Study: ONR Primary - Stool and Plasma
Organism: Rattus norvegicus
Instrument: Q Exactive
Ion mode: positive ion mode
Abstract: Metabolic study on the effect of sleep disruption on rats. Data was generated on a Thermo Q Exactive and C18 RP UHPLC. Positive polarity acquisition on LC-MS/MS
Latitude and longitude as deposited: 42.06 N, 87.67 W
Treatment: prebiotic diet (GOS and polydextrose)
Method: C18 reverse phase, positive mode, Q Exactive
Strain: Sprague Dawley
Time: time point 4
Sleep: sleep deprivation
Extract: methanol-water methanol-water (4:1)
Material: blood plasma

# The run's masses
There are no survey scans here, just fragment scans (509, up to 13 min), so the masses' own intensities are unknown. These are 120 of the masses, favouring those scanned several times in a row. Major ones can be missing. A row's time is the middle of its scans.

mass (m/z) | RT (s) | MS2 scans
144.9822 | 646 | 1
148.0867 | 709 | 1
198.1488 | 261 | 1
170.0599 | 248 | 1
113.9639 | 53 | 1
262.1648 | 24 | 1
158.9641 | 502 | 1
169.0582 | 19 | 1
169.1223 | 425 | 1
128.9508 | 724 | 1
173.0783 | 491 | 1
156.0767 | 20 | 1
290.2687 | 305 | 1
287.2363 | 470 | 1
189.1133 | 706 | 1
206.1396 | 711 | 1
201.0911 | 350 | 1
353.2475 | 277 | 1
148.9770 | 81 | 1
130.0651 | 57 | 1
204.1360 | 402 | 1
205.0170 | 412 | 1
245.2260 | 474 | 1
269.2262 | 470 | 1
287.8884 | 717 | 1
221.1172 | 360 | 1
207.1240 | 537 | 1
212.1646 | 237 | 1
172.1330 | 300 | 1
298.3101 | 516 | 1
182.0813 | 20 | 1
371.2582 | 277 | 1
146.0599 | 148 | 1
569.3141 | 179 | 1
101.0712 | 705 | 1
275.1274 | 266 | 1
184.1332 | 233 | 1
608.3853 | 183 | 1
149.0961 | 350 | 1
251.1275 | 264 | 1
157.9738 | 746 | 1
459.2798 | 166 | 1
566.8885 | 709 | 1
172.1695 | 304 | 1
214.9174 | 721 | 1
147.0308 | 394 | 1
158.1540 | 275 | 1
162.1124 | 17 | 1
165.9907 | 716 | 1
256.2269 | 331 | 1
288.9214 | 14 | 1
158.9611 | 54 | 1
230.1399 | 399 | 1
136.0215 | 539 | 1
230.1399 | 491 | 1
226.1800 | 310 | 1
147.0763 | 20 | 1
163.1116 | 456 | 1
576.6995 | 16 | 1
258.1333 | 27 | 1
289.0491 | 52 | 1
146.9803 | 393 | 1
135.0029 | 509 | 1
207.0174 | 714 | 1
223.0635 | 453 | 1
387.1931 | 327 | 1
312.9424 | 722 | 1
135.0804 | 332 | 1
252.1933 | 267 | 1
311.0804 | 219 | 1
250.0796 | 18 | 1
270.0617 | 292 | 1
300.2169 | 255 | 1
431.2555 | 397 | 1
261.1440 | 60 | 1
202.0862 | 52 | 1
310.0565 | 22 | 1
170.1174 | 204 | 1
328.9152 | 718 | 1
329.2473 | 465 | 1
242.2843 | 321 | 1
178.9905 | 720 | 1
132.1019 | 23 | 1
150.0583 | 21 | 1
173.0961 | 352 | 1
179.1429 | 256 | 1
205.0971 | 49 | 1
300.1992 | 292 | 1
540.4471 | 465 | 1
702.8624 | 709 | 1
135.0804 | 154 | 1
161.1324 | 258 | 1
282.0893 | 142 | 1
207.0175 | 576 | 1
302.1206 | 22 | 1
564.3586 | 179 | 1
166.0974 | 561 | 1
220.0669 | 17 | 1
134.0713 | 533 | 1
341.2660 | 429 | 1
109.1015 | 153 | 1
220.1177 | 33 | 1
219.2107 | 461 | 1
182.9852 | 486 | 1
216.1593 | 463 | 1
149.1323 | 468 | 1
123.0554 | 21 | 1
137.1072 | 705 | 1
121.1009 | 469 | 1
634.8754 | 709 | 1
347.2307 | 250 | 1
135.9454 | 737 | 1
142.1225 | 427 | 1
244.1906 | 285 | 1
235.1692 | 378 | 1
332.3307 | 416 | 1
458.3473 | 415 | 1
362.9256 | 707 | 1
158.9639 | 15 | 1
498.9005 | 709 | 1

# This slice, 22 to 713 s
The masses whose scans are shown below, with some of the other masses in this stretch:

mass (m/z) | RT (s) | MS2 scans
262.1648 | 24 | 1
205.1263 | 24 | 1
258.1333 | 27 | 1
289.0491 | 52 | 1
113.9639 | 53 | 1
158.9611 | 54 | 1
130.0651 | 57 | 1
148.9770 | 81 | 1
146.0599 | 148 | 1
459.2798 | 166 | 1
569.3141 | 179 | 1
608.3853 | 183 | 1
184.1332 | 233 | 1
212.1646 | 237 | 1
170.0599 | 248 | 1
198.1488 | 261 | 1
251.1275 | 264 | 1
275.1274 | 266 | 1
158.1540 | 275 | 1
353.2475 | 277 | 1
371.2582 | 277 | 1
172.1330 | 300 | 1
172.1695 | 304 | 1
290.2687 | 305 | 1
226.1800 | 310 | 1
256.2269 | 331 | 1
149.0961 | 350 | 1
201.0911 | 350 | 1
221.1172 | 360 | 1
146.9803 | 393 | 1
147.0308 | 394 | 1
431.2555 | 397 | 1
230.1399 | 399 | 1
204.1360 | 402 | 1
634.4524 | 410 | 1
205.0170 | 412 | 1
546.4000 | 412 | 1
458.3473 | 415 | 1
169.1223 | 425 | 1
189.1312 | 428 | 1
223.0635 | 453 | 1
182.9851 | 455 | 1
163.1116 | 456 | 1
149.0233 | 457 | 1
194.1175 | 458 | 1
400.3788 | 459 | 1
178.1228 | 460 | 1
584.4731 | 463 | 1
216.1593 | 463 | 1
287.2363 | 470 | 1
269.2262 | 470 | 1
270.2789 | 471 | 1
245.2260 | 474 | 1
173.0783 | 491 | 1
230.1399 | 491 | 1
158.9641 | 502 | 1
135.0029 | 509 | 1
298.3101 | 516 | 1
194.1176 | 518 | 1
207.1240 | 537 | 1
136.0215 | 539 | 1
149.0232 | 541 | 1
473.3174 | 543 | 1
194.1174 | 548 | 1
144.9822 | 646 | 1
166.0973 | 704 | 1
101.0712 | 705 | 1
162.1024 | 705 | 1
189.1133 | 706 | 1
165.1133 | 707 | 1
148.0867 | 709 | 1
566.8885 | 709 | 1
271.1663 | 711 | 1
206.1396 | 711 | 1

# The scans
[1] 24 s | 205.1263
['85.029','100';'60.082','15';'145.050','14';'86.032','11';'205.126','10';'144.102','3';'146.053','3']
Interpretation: The ion is C9H18NO4+. The selected precursor is its M+1 isotope peak.

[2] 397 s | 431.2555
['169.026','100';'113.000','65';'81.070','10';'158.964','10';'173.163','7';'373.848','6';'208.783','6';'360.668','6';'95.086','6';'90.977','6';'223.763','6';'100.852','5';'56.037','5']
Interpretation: Ranked ion formulas (unconfirmed): C22H40O6P+ 0.60. If right, neutral C22H39O6P, [M+H]+. If C22H40O6P+: assigned ions: 169.026 C4H10O5P+, 113.000 CH6O4P+, 95.086 C7H11+, 81.070 C6H9+.

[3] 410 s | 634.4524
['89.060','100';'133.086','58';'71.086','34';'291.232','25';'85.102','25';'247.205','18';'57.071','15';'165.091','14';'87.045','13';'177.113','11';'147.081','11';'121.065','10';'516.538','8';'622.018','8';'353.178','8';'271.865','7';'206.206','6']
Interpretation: [M+NH4]+ of C33H60O10; best candidate, uncertain: Nonoxynol-9, CCCCCCCCCc1ccc(OCCOCCOCCOCCOCCOCCOCCOCCOCCO)cc1.
Structure candidates for C33H60O10 [M+NH4]+, most likely first: Nonoxynol-9, CCCCCCCCCc1ccc(OCCOCCOCCOCCOCCOCCOCCOCCOCCO)cc1, p=53% | CCCCCCC(C)(C)c1ccc(OCCOCCOCCOCCOCCOCCOCCOCCOCCO)cc1, p=8% | CCC(C)CC(C)(CC)c1ccc(OCCOCCOCCOCCOCCOCCOCCOCCOCCO)cc1, p=6% | CCC(C)CCC(CC)c1ccc(OCCOCCOCCOCCOCCOCCOCCOCCOCCO)cc1, p=6% | not listed, p=27%
Peaks: 291.232 C19H31O2+ | 177.113 C8H17O4+ | 165.091 C10H13O2+ | 147.081 C10H11O+ | 133.086 C6H13O3+ | 121.065 C8H9O+ | 89.060 C4H9O2+ | 87.045 C4H7O2+ | 85.102 C6H13+ | 71.086 C5H11+ | 57.071 C4H9+

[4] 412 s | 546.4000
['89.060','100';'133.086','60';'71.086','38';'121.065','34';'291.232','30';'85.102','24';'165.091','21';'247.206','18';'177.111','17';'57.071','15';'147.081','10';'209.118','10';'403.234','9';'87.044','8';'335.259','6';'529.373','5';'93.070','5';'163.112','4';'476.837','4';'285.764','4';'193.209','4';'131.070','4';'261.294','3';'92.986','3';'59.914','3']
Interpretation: [M+NH4]+ of C29H52O8; a weak lead is CCCCCCCCCc1ccc(OCCOCCOCCOCCOCCOCCOCCO)cc1 or something close to it. Class: Benzene and substituted derivatives.
Structure candidates for C29H52O8 [M+NH4]+, most likely first: CCCCCCCCCc1ccc(OCCOCCOCCOCCOCCOCCOCCO)cc1, p=22% | CCCCCCC(C)(C)c1ccc(OCCOCCOCCOCCOCCOCCOCCO)cc1, p=18% | not listed, p=60%
Peaks: 529.373 C29H53O8+ | 403.234 C20H35O8+ | 291.232 C19H31O2+ | 247.206 C17H27O+ | 209.118 C12H17O3+ | 165.091 C10H13O2+ | 163.112 C11H15O+ | 147.081 C10H11O+ | 121.065 C8H9O+ | 93.070 C7H9+ | 87.044 C4H7O2+ | 85.102 C6H13+ | 71.086 C5H11+ | 57.071 C4H9+

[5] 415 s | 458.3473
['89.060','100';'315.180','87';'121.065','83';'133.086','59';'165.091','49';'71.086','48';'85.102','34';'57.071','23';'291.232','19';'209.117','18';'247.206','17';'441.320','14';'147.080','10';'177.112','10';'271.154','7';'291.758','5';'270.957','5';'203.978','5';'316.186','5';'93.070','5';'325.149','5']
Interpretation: Likely formula C25H44O6 ([M+NH4]+, ion C25H48NO6+).
Structure candidates for C25H44O6 [M+NH4]+, most likely first: CCCCCCC(C)(C)c1ccc(OCCOCCOCCOCCOCCO)cc1, p=28% | CCCCCCCCCc1ccc(OCCOCCOCCOCCOCCO)cc1, p=14% | not listed, p=58%
Peaks: 271.154 C14H23O5+ | 247.206 C17H27O+ | 209.117 C12H17O3+ | 165.091 C10H13O2+ | 147.080 C10H11O+ | 121.065 C8H9O+ | 93.070 C7H9+ | 85.102 C6H13+ | 71.086 C5H11+ | 57.071 C4H9+

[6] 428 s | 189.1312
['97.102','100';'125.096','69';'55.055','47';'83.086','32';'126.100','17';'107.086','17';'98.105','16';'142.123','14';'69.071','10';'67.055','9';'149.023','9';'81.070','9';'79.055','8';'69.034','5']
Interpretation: Likely formula C9H17NO3 ([M+H]+, ion C9H18NO3+). The selected precursor is its M+1 isotope peak.

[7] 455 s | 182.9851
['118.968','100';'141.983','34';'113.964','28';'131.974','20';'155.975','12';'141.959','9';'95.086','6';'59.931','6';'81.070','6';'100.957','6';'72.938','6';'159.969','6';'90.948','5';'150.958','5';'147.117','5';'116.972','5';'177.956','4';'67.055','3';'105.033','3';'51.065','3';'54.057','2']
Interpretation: Likely inorganic or metal-containing ion.

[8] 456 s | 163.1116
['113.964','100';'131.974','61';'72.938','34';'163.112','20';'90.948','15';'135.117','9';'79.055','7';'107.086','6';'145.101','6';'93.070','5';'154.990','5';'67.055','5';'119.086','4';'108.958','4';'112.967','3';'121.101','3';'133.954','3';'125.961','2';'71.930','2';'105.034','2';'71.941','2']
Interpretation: Ion formula probably C11H15O+. Much of the strong signal is not assigned to this ion.

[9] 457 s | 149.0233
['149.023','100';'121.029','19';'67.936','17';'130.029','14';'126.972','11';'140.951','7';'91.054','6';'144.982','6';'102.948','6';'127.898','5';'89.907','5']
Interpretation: Ion formula probably C8H5O3+.

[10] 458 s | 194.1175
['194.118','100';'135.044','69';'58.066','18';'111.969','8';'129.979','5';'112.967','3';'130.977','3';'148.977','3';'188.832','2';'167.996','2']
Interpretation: The ion is C11H16NO2+. This scan alone may not settle the call.
Structure candidates for C11H16NO2 [M]+, most likely first: (4-carboxyphenyl)methyl-trimethylazanium, C[N+](C)(C)Cc1ccc(C(=O)O)cc1, p=47% | not listed, p=53%
Peaks: 194.118 C11H16NO2+ (precursor) | 135.044 C8H7O2+ | 58.066 C3H8N+

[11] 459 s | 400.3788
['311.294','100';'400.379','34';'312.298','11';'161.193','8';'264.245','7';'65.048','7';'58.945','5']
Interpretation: The ion is C24H50NO3+. This scan alone may not settle the call.
Structure candidates for C24H50NO3 [M]+, most likely first: 2-hydroxyethyl-dimethyl-(2-octadecanoyloxyethyl)azanium, CCCCCCCCCCCCCCCCCC(=O)OCC[N+](C)(C)CCO, p=42% | not listed, p=58%
Peaks: 400.379 C24H50NO3+ (precursor) | 311.294 C20H39O2+

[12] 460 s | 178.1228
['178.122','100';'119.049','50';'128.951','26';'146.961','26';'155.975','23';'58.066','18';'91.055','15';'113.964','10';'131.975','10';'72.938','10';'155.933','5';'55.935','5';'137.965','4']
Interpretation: The ion is C11H16NO+.

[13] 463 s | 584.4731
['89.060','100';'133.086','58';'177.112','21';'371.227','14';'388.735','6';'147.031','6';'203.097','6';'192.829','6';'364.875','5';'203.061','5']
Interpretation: [M+NH4]+ of C30H62O9; a weak lead is CCCCCCCCCCCCCCOCCOCCOCCOCCOCCOCCOCCOCCO or something close to it.
Peaks: 371.227 C16H35O9+ | 177.112 C8H17O4+ | 133.086 C6H13O3+ | 89.060 C4H9O2+

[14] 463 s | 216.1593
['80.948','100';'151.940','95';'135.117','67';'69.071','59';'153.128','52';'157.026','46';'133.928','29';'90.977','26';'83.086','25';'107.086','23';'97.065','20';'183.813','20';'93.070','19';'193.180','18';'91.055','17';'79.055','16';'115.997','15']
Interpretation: The ion is C11H22NO3+. Much of the strong signal is not assigned to this ion.

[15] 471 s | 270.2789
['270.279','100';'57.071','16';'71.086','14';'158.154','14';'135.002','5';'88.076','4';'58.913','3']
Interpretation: Likely formula C17H35NO ([M+H]+, ion C17H36NO+).
Structure candidates for C17H35NO [M+H]+, most likely first: N,N-bis(2-ethylhexyl)formamide, CCCCC(CC)CN(C=O)CC(CC)CCCC, p=24% | N-octylnonanamide, CCCCCCCCNC(=O)CCCCCCCC, p=6% | N,N-dioctylformamide, CCCCCCCCN(C=O)CCCCCCCC, p=4% | not listed, p=66%
Peaks: 270.279 C17H36NO+ (precursor) | 158.154 C9H20NO+ | 88.076 C4H10NO+ | 71.086 C5H11+ | 57.071 C4H9+

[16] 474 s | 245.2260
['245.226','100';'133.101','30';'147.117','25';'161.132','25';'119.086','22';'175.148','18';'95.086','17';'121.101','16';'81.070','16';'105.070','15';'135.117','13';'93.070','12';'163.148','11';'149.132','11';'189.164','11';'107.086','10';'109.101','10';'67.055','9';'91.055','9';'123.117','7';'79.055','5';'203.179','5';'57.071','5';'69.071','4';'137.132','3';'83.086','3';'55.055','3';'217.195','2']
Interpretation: The ion is C18H29+.
Peaks: 245.226 C18H29+ (precursor) | 217.195 C16H25+ | 203.179 C15H23+ | 189.164 C14H21+ | 175.148 C13H19+ | 163.148 C12H19+ | 161.132 C12H17+ | 149.132 C11H17+ | 147.117 C11H15+ | 137.132 C10H17+ | 135.117 C10H15+ | 133.101 C10H13+ | 123.117 C9H15+ | 121.101 C9H13+ | 119.086 C9H11+ | 109.101 C8H13+ | 107.086 C8H11+ | 105.070 C8H9+ | 95.086 C7H11+ | 93.070 C7H9+ | 91.055 C7H7+ | 83.086 C6H11+ | 81.070 C6H9+ | 79.055 C6H7+ | 69.071 C5H9+ | 67.055 C5H7+ | 57.071 C4H9+ | 55.055 C4H7+

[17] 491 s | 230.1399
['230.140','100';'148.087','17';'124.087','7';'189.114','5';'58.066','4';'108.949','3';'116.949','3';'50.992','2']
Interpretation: The ion is C12H16N5+.
Peaks: 230.140 C12H16N5+ (precursor) | 189.114 C10H13N4+ | 148.087 C8H10N3+ | 124.087 C6H10N3+ | 58.066 C3H8N+

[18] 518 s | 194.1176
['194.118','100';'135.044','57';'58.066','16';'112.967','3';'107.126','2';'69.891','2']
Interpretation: Likely formula C11H15NO2 ([M+H]+, ion C11H16NO2+).
Structure candidates for C11H15NO2 [M+H]+, most likely first: 1,3-Benzodioxolylbutanamine, CCC(N)Cc1ccc2c(c1)OCO2, p=12% | 3-[[ethyl(methyl)amino]methyl]benzoic acid, CCN(C)Cc1cccc(C(=O)O)c1, p=5% | CNC(C)Cc1cccc(C(=O)O)c1 (in silico), p=4% | not listed, p=79%
Peaks: 194.118 C11H16NO2+ (precursor) | 135.044 C8H7O2+ | 58.066 C3H8N+

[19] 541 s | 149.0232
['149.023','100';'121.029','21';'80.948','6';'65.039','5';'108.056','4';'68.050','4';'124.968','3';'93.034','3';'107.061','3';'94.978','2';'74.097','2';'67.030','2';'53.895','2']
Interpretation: The ion is C8H5O3+.
Peaks: 149.023 C8H5O3+ (precursor) | 121.029 C7H5O2+ | 93.034 C6H5O+ | 65.039 C5H5+

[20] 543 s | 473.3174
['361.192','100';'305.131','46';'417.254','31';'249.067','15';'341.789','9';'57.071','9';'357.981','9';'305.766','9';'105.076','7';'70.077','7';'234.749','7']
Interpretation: Likely formula C29H45O3P ([M+H]+, ion C29H46O3P+).

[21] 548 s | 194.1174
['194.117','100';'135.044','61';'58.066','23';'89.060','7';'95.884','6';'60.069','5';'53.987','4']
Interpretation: The ion is C11H16NO2+.
Structure candidates for C11H16NO2 [M]+, most likely first: (3-carboxyphenyl)methyl-trimethylazanium, C[N+](C)(C)Cc1cccc(C(=O)O)c1, p=19% | (4-carboxyphenyl)methyl-trimethylazanium, C[N+](C)(C)Cc1ccc(C(=O)O)cc1, p=19% | not listed, p=62%
Peaks: 194.117 C11H16NO2+ (precursor) | 135.044 C8H7O2+ | 58.066 C3H8N+

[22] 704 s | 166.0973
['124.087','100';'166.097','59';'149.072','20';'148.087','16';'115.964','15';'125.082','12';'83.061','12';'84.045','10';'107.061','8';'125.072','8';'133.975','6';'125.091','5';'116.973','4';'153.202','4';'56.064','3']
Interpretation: The ion is C8H12N3O+.
Peaks: 166.097 C8H12N3O+ (precursor) | 149.072 C8H9N2O+ | 148.087 C8H10N3+ | 125.072 C6H9N2O+ | 124.087 C6H10N3+ | 107.061 C6H7N2+ | 84.045 C4H6NO+ | 83.061 C4H7N2+

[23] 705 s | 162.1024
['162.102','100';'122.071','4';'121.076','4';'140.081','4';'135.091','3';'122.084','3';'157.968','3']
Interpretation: The ion is C9H12N3+.
Peaks: 162.102 C9H12N3+ (precursor) | 135.091 C8H11N2+ | 122.084 C7H10N2+• | 122.071 C6H8N3+ | 121.076 C7H9N2+

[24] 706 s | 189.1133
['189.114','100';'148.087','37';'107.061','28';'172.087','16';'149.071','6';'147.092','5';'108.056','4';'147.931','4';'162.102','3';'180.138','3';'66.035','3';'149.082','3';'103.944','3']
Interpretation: The ion is C10H13N4+.
Peaks: 189.114 C10H13N4+ (precursor) | 172.087 C10H10N3+ | 162.102 C9H12N3+ | 149.082 C7H9N4+ | 148.087 C8H10N3+ | 147.092 C9H11N2+ | 108.056 C5H6N3+ | 107.061 C6H7N2+ | 66.035 C4H4N+

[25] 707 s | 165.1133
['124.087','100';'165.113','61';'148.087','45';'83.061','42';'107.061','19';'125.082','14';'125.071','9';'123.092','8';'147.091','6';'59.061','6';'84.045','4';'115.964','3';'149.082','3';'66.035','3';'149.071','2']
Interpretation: The ion is C8H13N4+.
Peaks: 165.113 C8H13N4+ (precursor) | 148.087 C8H10N3+ | 125.082 C5H9N4+ | 124.087 C6H10N3+ | 123.092 C7H11N2+ | 107.061 C6H7N2+ | 83.061 C4H7N2+ | 59.061 C2H7N2+

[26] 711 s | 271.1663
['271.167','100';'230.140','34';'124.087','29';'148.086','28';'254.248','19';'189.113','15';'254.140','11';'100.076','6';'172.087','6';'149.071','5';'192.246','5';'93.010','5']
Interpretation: The ion is C14H19N6+. This ion alone may not settle the call.
Peaks: 271.167 C14H19N6+ (precursor) | 254.140 C14H16N5+ | 230.140 C12H16N5+ | 189.113 C10H13N4+ | 172.087 C10H10N3+ | 148.086 C8H10N3+ | 124.087 C6H10N3+

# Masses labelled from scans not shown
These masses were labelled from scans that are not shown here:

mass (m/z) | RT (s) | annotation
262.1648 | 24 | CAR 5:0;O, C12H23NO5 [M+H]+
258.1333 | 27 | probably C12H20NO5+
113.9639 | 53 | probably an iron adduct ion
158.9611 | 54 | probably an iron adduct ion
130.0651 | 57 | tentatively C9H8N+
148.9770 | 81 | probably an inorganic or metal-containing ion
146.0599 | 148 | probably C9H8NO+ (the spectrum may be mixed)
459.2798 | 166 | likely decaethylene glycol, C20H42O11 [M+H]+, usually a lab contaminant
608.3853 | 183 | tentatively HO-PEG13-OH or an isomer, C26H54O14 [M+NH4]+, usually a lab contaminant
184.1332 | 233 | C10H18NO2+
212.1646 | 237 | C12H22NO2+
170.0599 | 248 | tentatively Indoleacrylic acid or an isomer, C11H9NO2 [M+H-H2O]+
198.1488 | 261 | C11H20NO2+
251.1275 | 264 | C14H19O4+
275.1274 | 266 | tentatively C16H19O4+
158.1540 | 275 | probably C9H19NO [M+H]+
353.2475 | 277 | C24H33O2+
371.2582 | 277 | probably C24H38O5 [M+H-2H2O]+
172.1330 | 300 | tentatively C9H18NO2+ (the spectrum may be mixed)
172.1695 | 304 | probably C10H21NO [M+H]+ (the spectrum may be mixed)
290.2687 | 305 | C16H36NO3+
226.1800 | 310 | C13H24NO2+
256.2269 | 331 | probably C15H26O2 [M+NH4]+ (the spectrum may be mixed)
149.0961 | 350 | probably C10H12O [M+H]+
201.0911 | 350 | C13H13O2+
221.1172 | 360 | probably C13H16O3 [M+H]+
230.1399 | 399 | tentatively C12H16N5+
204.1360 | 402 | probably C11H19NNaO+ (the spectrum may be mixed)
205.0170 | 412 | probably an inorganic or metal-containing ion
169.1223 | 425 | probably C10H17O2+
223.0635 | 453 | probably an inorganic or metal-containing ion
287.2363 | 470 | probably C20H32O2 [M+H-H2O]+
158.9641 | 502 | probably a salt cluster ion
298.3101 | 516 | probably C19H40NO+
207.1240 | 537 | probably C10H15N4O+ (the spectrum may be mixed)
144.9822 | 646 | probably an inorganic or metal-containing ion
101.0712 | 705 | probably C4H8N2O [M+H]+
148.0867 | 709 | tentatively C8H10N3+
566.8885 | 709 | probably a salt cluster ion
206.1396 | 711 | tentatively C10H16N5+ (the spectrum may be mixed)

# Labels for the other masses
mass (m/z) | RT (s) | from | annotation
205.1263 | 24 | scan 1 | perhaps an isotope peak of C9H18NO4+
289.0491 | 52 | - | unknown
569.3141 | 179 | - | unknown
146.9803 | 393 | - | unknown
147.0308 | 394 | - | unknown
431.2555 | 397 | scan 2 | unknown
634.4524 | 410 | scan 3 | tentatively Nonoxynol-9, C33H60O10 [M+NH4]+, usually a lab contaminant
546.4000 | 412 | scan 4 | tentatively CCCCCCCCCc1ccc(OCCOCCOCCOCCOCCOCCOCCO)cc1 or an isomer, C29H52O8 [M+NH4]+, usually a lab contaminant
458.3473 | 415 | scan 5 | probably C25H44O6 [M+NH4]+
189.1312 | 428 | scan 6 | perhaps an isotope peak of C9H18NO3+
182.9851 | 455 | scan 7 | probably an inorganic or metal-containing ion
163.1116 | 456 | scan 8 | tentatively C11H15O+ (the spectrum may be mixed)
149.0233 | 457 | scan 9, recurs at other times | tentatively C8H5O3+ (perhaps background, or a peak's tail)
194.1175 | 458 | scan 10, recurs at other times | probably C11H16NO2+ (perhaps background, or a peak's tail)
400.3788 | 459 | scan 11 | probably C24H50NO3+
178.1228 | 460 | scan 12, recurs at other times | probably C11H16NO+ (perhaps background, or a peak's tail)
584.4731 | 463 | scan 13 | tentatively CCCCCCCCCCCCCCOCCOCCOCCOCCOCCOCCOCCOCCO or an isomer, C30H62O9 [M+NH4]+, usually a lab contaminant
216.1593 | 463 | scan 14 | probably C11H22NO3+ (the spectrum may be mixed)
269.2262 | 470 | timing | probably [M+H-2H2O]+ of the molecule that gives 287.2363 (C20H32O2)
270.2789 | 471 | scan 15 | probably C17H35NO [M+H]+
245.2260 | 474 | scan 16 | C18H29+
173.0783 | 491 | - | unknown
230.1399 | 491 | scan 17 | C12H16N5+
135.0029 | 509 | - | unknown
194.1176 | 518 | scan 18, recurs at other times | probably C11H15NO2 [M+H]+ (perhaps background, or a peak's tail)
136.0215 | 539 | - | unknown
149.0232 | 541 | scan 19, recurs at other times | C8H5O3+ (perhaps background, or a peak's tail)
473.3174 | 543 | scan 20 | probably C29H45O3P [M+H]+
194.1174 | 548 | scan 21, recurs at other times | C11H16NO2+ (perhaps background, or a peak's tail)
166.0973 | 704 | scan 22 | C8H12N3O+
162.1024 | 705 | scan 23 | C9H12N3+
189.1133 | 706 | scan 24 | C10H13N4+
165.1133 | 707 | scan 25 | C8H13N4+
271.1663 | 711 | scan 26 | probably C14H19N6+

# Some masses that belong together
- At 470 s, 2 masses probably come from one molecule, C20H32O2: 287.2363 [M+H-H2O]+ and 269.2262 [M+H-2H2O]+.